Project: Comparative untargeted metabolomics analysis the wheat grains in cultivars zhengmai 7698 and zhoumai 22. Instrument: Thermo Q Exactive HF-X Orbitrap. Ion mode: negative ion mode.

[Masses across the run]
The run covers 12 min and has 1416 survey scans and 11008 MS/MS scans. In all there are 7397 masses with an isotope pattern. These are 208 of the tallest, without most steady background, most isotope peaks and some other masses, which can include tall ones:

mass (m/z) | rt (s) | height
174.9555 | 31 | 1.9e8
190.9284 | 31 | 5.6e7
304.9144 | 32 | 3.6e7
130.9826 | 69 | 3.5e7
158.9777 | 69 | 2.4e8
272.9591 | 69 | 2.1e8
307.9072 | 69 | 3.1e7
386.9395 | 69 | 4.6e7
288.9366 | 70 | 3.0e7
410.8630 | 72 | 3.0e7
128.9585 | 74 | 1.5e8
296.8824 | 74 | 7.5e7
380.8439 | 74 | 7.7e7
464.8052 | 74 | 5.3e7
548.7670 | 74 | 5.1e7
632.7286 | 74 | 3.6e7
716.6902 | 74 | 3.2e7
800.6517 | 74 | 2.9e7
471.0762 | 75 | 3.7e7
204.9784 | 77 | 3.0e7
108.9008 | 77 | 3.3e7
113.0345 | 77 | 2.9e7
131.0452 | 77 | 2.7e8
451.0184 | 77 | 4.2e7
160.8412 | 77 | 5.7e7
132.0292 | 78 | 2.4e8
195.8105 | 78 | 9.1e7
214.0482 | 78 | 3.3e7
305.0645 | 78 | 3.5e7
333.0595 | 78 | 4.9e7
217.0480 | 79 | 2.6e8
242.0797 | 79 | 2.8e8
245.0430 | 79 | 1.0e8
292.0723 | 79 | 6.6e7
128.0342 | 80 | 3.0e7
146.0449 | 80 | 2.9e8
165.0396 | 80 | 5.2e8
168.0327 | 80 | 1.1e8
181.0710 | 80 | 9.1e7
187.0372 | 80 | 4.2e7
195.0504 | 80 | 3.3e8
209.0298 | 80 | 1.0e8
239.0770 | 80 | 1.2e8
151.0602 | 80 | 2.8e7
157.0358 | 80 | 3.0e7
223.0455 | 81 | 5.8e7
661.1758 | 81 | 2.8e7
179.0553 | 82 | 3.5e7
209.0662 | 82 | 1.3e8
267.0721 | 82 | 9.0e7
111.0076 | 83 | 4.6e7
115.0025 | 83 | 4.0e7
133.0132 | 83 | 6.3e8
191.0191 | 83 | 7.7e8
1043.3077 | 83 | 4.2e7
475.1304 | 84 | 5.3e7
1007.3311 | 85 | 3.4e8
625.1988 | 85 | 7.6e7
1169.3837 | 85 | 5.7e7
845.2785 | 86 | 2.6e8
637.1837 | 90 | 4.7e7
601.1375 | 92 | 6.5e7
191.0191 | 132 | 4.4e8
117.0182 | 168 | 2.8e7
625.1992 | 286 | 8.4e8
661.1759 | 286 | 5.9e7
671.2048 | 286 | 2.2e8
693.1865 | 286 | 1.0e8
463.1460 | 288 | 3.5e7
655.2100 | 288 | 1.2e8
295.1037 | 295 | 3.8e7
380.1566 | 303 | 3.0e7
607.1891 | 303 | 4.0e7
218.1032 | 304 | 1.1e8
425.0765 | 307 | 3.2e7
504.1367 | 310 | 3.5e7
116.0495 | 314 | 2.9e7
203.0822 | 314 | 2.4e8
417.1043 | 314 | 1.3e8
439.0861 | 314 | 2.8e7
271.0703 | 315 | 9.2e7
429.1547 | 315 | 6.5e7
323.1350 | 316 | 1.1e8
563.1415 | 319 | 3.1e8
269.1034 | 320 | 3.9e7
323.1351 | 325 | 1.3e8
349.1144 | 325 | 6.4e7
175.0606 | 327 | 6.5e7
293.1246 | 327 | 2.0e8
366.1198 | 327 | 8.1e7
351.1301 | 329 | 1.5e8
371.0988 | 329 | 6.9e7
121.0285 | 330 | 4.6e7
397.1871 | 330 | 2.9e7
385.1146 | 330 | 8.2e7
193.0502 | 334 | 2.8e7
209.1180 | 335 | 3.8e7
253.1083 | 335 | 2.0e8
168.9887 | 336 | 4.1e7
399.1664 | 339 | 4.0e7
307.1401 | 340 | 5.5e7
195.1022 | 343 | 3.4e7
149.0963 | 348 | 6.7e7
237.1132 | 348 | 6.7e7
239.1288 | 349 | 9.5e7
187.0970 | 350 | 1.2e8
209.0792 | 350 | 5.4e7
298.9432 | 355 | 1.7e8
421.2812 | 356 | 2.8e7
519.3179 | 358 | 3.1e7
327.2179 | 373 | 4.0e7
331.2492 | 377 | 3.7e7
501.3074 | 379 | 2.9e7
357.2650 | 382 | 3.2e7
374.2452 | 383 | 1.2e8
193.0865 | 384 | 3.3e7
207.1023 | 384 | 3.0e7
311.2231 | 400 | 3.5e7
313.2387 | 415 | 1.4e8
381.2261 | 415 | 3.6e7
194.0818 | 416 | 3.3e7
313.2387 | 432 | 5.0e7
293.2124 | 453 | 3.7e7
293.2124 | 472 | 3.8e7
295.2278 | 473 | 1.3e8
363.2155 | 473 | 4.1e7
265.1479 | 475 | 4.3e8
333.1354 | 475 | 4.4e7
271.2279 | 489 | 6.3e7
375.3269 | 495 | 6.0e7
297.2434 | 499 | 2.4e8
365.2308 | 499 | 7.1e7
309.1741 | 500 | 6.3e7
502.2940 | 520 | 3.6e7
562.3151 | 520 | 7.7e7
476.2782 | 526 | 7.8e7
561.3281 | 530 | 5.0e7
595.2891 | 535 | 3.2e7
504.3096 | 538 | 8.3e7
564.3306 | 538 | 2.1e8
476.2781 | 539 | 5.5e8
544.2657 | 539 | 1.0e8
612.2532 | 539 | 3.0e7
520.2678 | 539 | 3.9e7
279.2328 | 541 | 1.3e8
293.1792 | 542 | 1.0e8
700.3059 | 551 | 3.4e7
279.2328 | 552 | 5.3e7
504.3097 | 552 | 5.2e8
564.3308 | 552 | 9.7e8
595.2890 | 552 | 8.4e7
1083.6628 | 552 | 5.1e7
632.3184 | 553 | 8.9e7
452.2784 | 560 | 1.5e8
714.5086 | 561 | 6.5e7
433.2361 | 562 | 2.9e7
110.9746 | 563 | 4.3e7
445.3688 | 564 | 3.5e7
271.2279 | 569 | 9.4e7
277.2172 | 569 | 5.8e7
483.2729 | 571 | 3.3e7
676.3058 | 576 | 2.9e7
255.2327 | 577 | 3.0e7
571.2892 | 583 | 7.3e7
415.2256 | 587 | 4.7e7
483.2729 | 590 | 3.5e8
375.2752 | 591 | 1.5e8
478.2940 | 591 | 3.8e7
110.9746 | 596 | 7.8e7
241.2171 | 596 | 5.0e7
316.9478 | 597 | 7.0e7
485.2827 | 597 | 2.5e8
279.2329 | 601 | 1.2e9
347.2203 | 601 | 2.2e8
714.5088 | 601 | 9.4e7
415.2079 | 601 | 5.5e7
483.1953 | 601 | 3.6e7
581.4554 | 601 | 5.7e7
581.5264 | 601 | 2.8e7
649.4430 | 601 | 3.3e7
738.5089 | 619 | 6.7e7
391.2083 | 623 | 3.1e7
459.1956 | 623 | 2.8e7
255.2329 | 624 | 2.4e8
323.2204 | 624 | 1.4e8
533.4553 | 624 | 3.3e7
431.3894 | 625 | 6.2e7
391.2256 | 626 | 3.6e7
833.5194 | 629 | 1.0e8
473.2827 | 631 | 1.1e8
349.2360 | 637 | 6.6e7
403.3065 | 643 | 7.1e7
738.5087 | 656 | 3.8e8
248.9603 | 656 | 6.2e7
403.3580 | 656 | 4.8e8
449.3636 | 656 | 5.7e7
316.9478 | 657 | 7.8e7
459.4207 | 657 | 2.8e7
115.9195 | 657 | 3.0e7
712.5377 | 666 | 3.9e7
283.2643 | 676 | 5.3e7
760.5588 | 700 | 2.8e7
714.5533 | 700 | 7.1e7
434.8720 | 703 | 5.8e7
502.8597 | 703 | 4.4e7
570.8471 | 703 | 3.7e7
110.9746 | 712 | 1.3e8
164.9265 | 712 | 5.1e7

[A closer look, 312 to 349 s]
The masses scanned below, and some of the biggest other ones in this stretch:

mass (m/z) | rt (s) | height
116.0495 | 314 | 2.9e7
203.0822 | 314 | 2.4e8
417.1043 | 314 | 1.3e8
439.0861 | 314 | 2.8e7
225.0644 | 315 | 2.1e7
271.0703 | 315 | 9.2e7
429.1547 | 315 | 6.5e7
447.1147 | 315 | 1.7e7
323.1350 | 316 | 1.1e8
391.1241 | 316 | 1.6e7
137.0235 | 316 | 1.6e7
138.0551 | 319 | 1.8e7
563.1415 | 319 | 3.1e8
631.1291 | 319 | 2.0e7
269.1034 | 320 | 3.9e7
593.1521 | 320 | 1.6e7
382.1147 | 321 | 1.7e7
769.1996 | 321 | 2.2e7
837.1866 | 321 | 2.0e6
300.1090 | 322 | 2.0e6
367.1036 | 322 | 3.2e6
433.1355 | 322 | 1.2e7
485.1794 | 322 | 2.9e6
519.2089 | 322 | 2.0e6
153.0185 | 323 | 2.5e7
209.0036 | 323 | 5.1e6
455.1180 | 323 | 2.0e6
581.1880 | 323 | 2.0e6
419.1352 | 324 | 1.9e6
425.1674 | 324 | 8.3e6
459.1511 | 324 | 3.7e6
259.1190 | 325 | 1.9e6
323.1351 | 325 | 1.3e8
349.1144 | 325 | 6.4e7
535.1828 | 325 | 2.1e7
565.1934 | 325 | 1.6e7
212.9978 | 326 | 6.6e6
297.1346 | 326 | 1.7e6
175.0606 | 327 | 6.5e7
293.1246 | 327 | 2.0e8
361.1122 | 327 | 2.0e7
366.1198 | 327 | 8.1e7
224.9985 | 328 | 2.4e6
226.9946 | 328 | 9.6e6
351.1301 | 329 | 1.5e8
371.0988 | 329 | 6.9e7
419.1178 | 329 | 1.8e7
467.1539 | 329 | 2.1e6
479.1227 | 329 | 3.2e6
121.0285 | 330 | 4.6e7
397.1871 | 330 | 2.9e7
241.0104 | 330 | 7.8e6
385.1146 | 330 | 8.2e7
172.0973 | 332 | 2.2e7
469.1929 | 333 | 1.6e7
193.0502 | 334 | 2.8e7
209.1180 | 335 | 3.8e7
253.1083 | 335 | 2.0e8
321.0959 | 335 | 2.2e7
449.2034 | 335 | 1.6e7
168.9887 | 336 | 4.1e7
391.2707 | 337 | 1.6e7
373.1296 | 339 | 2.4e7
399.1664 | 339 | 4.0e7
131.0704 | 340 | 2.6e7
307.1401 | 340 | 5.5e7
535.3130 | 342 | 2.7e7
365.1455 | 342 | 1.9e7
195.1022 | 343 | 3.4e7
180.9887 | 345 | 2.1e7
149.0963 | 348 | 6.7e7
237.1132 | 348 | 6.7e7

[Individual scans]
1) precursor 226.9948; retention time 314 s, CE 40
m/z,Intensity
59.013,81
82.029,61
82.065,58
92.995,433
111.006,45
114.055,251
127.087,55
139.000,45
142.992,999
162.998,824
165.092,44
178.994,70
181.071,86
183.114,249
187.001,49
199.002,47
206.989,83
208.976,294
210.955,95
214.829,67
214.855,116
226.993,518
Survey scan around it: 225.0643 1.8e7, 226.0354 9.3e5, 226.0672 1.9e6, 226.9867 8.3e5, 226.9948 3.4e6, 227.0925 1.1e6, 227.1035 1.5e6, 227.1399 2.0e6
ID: Ion formula C5H2F7O2-; adduct and structure open. (p = 0.97).
Fragment ions:
  226.993 = C5H2F7O2- precursor
  162.998 = C4HF6- (CHFO2 lost)
  142.992 = C4F5- (CH2F2O2 lost)
  111.006 = C3H2F3O-
  92.995 = C3F3-

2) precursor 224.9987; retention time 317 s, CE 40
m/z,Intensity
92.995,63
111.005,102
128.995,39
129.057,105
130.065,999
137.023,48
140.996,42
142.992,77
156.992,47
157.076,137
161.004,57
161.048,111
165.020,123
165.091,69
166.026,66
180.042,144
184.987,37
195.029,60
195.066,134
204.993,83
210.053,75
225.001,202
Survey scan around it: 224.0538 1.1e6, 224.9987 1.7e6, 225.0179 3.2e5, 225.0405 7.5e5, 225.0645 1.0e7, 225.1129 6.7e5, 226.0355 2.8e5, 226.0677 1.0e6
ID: Not annotated. The spectrum may be mixed.

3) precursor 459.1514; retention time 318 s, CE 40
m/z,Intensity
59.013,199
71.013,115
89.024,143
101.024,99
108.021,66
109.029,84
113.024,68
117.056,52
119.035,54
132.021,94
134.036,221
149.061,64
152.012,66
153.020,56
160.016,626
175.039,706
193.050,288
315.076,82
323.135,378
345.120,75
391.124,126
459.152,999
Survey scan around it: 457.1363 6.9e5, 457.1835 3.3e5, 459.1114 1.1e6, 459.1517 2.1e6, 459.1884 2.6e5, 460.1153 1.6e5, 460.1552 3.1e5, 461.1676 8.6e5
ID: Not annotated.

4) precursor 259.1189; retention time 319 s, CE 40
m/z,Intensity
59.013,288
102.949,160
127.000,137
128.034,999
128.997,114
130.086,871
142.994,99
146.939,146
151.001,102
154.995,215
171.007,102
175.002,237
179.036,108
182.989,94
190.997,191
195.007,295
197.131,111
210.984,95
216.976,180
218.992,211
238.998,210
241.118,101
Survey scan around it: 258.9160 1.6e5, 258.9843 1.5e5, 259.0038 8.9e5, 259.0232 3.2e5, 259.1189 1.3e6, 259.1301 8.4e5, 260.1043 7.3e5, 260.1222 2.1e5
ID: No annotation. The spectrum may be mixed.

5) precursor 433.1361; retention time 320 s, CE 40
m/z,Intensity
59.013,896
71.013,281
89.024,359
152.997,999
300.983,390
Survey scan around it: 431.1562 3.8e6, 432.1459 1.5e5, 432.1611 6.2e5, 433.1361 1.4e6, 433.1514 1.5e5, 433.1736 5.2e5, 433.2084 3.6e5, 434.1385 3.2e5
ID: Tentative composition C18H25O12-. (p = 0.69).
Fragment ions:
  89.024 = C3H5O3-
  71.013 = C3H3O2-
  59.013 = C2H3O2-

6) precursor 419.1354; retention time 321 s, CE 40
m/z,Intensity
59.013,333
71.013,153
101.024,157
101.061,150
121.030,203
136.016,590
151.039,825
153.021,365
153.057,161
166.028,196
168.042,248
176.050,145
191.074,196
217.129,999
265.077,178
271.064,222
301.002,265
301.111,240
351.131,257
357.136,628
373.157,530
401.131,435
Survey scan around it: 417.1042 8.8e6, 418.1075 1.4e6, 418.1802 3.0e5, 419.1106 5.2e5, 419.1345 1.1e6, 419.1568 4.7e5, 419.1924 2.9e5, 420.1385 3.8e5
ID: Ion formula C21H23O9-; adduct and structure open. The spectrum may be mixed.

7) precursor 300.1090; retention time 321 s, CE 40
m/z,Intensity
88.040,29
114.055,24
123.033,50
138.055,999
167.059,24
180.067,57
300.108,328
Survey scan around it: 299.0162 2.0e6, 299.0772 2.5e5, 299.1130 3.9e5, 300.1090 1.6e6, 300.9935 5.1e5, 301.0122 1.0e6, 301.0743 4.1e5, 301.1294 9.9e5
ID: Likely formula C13H19NO7 ([M-H]-, ion C13H18NO7-). (p = 0.99).
Fragment ions:
  300.108 = C13H18NO7- precursor
  138.055 = C7H8NO2-
Structure candidates for C13H19NO7 [M-H]-, most likely first:
  CCC1=C(C)C(=O)N(C2OC(CO)C(O)C(O)C2O)C1=O (0.33)
  something else (0.67)

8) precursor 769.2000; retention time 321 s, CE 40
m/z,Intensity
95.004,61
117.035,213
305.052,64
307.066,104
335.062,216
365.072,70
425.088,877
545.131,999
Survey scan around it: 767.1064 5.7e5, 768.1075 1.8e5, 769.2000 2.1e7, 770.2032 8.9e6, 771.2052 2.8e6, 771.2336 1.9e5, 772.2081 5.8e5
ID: Tentative composition C37H37O18-. A better scan would help confirm this.

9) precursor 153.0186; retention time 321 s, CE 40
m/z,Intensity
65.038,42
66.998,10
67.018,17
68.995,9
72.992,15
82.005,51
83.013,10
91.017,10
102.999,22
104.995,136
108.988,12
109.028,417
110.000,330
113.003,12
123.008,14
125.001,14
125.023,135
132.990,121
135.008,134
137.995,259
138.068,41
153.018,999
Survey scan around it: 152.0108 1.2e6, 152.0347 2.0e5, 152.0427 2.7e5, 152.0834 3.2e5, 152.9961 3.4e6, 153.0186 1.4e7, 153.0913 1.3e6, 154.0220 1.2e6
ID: Likely formula C7H6O4 ([M-H]-, ion C7H5O4-). (p = 0.89).
Fragment ions:
  153.018 = C7H5O4- precursor
  125.023 = C6H5O3- (CO lost)
  109.028 = C6H5O2- (CO2 lost)
  82.005 = C4H2O2-•
  67.018 = C4H3O- (C3H2O3 lost)
  65.038 = C5H5- (C2O4 lost)
Structure candidates for C7H6O4 [M-H]-, most likely first:
  neopatulin, O=C1C=C2COC(O)C=C2O1 (0.09)
  2-methoxy-7,8-dioxabicyclo[4.2.0]octa-1(6),2,4-trien-3-ol, COc1c(O)ccc2ooc12 (0.06)
  3,4,5-trihydroxycyclohepta-2,4,6-trien-1-one, O=c1ccc(O)c(O)c(O)c1 (0.04)
  something else (0.81)

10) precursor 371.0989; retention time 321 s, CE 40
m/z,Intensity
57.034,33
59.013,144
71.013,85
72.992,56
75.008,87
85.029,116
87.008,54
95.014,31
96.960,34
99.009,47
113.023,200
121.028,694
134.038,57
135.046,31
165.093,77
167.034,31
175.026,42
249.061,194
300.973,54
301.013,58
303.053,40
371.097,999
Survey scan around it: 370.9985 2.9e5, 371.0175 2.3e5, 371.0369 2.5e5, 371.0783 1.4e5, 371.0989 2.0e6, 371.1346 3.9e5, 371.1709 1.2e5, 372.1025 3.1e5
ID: C16H20O10, [M-H]-: 6-(3-benzoyloxy-2-hydroxypropoxy)-3,4,5-trihydroxyoxane-2-carboxylic acid or an isomer (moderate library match). O=C(OCC(O)COC1OC(C(=O)O)C(O)C(O)C1O)c1ccccc1.
Fragment ions:
  371.097 = C16H19O10- precursor
  121.028 = C7H5O2-
  113.023 = C5H5O3-
  99.009 = C4H3O3-
  95.014 = C5H3O2-
  87.008 = C3H3O3-
  85.029 = C4H5O2-
  75.008 = C2H3O3-
  72.992 = C2HO3-
  71.013 = C3H3O2-
  59.013 = C2H3O2-
  57.034 = C3H5O-

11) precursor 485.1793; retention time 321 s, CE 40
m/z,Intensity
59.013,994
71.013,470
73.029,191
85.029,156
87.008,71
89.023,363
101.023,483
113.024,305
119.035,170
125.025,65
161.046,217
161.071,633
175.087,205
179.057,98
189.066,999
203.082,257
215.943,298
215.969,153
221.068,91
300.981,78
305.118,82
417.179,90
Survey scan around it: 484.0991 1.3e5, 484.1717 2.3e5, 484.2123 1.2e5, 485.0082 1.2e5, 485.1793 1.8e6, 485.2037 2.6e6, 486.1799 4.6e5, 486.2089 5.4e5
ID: Precursor loses C12H20O10 to 161.071. The spectrum may be mixed.

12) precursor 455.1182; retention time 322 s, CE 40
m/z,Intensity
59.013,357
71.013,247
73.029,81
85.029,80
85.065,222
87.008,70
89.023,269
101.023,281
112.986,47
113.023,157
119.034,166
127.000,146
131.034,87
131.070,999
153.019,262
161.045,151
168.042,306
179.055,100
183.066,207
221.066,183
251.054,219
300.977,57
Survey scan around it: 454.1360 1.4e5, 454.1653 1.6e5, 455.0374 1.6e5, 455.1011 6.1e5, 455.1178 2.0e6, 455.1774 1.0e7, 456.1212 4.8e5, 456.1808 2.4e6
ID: Tentative formulas, best first: C14H24N4O11P- 0.37. The spectrum may be mixed.

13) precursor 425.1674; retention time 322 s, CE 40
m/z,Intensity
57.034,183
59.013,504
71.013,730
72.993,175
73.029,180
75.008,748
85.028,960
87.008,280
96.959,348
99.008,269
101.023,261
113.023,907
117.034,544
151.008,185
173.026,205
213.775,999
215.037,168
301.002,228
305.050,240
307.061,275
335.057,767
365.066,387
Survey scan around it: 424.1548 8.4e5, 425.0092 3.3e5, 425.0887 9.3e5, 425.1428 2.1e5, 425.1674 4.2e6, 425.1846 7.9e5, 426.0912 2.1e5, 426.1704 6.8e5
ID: No confident match or formula.

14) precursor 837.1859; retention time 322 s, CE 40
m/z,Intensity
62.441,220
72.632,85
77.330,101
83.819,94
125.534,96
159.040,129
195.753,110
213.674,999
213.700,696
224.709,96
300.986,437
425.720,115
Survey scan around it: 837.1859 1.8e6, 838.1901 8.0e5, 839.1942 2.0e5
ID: Tentative composition C38H38NaO20-. Another ion of the same compound would help confirm this. Much of the strong signal is not assigned to this ion.

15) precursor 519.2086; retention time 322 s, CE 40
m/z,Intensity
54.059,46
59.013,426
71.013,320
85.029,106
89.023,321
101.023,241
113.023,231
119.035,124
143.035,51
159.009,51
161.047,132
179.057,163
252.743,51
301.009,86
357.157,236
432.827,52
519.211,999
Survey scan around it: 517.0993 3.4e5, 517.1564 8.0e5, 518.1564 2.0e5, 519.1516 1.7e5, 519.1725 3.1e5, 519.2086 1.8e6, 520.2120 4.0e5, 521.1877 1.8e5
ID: Unknown.

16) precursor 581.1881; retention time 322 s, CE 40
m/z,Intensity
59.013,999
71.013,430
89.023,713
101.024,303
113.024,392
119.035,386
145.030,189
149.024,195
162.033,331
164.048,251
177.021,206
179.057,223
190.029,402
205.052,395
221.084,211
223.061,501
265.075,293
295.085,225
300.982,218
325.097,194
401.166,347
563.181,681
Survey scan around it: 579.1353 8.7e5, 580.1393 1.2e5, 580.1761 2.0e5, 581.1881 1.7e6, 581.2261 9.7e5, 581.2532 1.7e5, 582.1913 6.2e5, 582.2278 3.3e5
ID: Ion formula C27H33O14-; adduct and structure open. A better scan would help confirm this.

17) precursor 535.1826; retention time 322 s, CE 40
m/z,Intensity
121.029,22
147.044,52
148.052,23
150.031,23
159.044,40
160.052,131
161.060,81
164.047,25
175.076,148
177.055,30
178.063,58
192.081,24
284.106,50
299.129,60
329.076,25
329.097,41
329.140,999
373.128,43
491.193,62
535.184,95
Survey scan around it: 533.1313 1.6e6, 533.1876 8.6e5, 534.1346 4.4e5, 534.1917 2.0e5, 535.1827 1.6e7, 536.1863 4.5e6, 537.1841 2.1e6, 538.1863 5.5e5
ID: Likely formula C26H32O12 ([M-H]-, ion C26H31O12-).

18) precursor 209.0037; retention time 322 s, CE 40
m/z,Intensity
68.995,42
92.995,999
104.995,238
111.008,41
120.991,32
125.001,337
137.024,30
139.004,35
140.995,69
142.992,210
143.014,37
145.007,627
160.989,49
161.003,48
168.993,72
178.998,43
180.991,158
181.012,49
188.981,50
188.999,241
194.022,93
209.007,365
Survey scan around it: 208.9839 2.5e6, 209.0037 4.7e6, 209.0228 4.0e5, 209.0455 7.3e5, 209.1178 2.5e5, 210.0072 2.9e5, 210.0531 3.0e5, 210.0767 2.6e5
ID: Tentative composition C5H3F6O2-. This spectrum alone may not be enough to confirm it. (p = 0.58).
Fragment ions:
  145.007 = C4H2F5- (CHFO2 lost)
  142.992 = C4F5- (CH3FO2 lost)
  125.001 = C4HF4- (CH2F2O2 lost)
  104.995 = C4F3-
  92.995 = C3F3-
  68.995 = CF3-

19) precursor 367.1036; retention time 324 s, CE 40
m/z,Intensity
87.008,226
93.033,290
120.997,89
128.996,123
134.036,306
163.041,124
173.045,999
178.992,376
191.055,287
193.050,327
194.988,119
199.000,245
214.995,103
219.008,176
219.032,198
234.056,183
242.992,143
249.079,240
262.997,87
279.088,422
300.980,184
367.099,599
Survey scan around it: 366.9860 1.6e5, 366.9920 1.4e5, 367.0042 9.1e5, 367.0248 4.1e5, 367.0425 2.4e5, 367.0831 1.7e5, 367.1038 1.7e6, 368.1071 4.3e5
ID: Ion formula C17H19O9-; adduct and structure open. (p = 1.00).
Fragment ions:
  367.099 = C17H19O9- precursor
  193.050 = C10H9O4-
  191.055 = C7H11O6-
  173.045 = C7H9O5-
  134.036 = C8H6O2-•
  93.033 = C6H5O-
  87.008 = C3H3O3-

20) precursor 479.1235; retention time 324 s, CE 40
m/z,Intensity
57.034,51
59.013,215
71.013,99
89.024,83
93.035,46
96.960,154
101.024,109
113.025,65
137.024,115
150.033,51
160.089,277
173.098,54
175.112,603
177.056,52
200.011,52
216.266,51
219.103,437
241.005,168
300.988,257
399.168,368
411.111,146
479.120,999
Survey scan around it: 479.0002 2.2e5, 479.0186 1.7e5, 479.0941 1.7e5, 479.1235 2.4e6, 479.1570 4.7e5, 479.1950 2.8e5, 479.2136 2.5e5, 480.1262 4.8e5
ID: Ion formula C19H27O12S-; adduct and structure open. (p = 0.94).
Fragment ions:
  479.120 = C19H27O12S- precursor
  175.112 = C12H15O-
  160.089 = C11H12O-•
  137.024 = C7H5O3-
  101.024 = C4H5O3-
  96.960 = HO4S-
  93.035 = C6H5O-
  89.024 = C3H5O3-
  71.013 = C3H3O2-
  59.013 = C2H3O2-
  57.034 = C3H5O-

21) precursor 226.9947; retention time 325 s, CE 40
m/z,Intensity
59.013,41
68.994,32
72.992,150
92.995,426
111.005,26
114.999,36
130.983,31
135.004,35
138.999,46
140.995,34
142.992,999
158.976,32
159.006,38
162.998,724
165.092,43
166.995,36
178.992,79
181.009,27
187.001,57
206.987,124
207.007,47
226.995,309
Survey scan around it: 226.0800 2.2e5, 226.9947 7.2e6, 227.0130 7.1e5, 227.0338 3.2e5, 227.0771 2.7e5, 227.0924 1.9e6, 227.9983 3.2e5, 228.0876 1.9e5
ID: Ion formula C5H2F7O2-; adduct and structure open. (p = 0.97).
Fragment ions:
  226.995 = C5H2F7O2- precursor
  206.987 = C5HF6O2- (HF lost)
  178.992 = C4HF6O- (CHFO lost)
  162.998 = C4HF6- (CHFO2 lost)
  142.992 = C4F5- (CH2F2O2 lost)
  92.995 = C3F3-

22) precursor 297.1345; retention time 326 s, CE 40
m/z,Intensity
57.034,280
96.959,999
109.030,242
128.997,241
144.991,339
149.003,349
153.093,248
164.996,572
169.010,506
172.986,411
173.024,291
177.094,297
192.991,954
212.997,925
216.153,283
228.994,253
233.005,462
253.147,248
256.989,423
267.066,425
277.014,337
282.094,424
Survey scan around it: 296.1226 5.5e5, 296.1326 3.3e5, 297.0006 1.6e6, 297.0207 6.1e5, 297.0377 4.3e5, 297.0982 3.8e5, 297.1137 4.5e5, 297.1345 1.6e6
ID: Unassigned. The spectrum may be mixed.

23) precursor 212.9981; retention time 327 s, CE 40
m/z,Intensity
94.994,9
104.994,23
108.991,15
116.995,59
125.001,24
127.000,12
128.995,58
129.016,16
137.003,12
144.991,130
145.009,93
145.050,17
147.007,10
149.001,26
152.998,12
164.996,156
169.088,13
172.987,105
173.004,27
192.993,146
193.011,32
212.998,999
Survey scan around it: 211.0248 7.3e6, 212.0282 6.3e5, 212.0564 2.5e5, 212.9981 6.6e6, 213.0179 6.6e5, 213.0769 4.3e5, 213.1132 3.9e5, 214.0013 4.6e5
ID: Likely formula C7H3F5O2 ([M-H]-, ion C7H2F5O2-). (p = 0.87).
Fragment ions:
  212.998 = C7H2F5O2- precursor
  144.991 = C3HF4O2- (C4HF lost)
  127.000 = C3H2F3O2- (C4F2 lost)
  125.001 = C4HF4- (C3HFO2 lost)
  116.995 = C5F3- (C2H2F2O2 lost)
  108.991 = C3F3O-
  104.994 = C4F3-

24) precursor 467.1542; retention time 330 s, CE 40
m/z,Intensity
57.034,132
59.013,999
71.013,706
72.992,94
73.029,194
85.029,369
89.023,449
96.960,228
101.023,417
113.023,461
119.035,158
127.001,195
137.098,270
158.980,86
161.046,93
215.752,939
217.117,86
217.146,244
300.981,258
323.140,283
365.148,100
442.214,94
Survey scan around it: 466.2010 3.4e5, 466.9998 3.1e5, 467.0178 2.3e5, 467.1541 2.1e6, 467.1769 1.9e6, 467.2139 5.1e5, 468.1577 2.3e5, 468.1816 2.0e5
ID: Ion formula C20H28NaO11-; adduct and structure open. Another ion of the same compound would help confirm this. (p = 0.96).
Fragment ions:
  127.001 = C3H4NaO4-
  119.035 = C4H7O4-
  113.023 = C5H5O3-
  101.023 = C4H5O3-
  89.023 = C3H5O3-
  85.029 = C4H5O2-
  73.029 = C3H5O2-
  72.992 = C2HO3-
  71.013 = C3H3O2-
  59.013 = C2H3O2-
  57.034 = C3H5O-

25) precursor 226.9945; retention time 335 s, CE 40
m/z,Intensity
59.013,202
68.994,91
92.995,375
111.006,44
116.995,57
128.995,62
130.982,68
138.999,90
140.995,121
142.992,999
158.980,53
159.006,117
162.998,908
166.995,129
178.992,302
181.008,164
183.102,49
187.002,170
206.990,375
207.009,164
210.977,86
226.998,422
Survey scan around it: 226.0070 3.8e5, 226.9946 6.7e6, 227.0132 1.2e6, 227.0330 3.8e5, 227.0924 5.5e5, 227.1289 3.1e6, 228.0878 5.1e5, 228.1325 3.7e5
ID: Tentative composition C5H2F7O2-. A better scan would help confirm this. (p = 0.71).
Fragment ions:
  178.992 = C4HF6O- (CHFO lost)
  162.998 = C4HF6- (CHFO2 lost)
  142.992 = C4F5- (CH2F2O2 lost)
  116.995 = C5F3-
  111.006 = C3H2F3O-
  92.995 = C3F3-
  68.994 = CF3-

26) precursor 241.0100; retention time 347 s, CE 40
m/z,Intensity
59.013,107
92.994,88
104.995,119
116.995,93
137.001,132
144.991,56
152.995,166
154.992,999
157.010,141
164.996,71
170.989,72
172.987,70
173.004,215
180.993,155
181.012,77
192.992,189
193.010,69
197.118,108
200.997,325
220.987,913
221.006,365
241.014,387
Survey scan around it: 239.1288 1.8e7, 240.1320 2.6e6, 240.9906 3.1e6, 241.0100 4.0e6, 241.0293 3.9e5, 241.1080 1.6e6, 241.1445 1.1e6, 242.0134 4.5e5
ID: Tentative composition C6H4F7O2-. This spectrum alone may not be enough to confirm it. The spectrum may be mixed.

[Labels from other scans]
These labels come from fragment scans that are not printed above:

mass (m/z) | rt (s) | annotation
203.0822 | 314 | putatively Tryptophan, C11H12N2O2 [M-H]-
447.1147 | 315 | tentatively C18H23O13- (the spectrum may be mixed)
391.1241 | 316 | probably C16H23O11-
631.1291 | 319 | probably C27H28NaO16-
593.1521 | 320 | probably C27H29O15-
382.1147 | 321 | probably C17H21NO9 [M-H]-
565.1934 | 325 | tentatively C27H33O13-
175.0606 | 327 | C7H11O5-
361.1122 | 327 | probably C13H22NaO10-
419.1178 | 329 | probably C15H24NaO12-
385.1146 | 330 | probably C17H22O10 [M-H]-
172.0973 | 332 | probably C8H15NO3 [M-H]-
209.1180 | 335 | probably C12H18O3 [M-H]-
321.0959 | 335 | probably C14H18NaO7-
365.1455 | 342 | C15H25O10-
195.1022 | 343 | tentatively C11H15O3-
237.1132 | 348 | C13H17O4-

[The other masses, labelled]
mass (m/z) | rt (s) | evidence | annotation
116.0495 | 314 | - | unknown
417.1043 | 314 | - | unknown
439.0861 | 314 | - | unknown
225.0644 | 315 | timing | probably [M+Na-2H]- of the molecule that gives 203.0822 (putatively Tryptophan)
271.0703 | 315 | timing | probably [M-H+HCOONa]- of the molecule that gives 203.0822 (putatively Tryptophan)
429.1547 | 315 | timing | probably [2M+Na-2H]- of the molecule that gives 203.0822 (putatively Tryptophan)
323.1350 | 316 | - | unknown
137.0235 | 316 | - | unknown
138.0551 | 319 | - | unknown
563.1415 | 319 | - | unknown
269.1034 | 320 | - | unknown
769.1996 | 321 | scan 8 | tentatively C37H37O18-
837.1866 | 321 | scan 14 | tentatively C38H38NaO20- (the spectrum may be mixed)
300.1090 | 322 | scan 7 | probably C13H19NO7 [M-H]-
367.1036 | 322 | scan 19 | C17H19O9-
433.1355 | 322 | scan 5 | tentatively C18H25O12-
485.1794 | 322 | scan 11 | unknown
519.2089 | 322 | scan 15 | unknown
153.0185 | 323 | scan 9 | probably C7H6O4 [M-H]-
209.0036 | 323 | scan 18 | tentatively C5H3F6O2-
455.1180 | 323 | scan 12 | unknown
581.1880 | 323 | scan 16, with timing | probably [M+HCOO]- of the molecule that gives 535.1828 (C26H32O12)
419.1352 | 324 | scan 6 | probably C21H23O9- (the spectrum may be mixed)
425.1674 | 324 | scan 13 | unknown
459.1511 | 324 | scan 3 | unknown
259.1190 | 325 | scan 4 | unknown
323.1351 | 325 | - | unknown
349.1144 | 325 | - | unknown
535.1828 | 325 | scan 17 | probably C26H32O12 [M-H]-
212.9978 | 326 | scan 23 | probably C7H3F5O2 [M-H]-
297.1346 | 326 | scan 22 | unknown
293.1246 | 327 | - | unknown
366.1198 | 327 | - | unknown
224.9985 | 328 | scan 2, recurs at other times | unknown (perhaps background, or a peak's tail)
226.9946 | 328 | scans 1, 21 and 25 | C5H2F7O2-
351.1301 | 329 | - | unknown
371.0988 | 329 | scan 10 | tentatively 6-(3-benzoyloxy-2-hydroxypropoxy)-3,4,5-trihydroxyoxane-2-carboxylic acid or an isomer, C16H20O10 [M-H]-
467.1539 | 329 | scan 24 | probably C20H28NaO11-
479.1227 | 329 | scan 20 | C19H27O12S-
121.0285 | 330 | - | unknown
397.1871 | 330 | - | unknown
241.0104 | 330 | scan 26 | tentatively C6H4F7O2- (the spectrum may be mixed)
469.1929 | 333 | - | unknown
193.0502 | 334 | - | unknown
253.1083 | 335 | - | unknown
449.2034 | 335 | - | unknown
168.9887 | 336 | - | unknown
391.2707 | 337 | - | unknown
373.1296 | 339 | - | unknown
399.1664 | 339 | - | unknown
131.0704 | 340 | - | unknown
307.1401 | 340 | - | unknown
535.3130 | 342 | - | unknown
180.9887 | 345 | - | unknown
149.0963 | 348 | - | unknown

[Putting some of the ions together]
- At 314 s, 4 masses probably come from one molecule, putatively Tryptophan (C11H12N2O2): 203.0822 [M-H]-, 225.0644 [M+Na-2H]-, 271.0703 [M-H+HCOONa]- and 429.1547 [2M+Na-2H]-.
- At 325 s, 2 masses probably come from one molecule, C26H32O12: 535.1828 [M-H]- and 581.1880 [M+HCOO]-.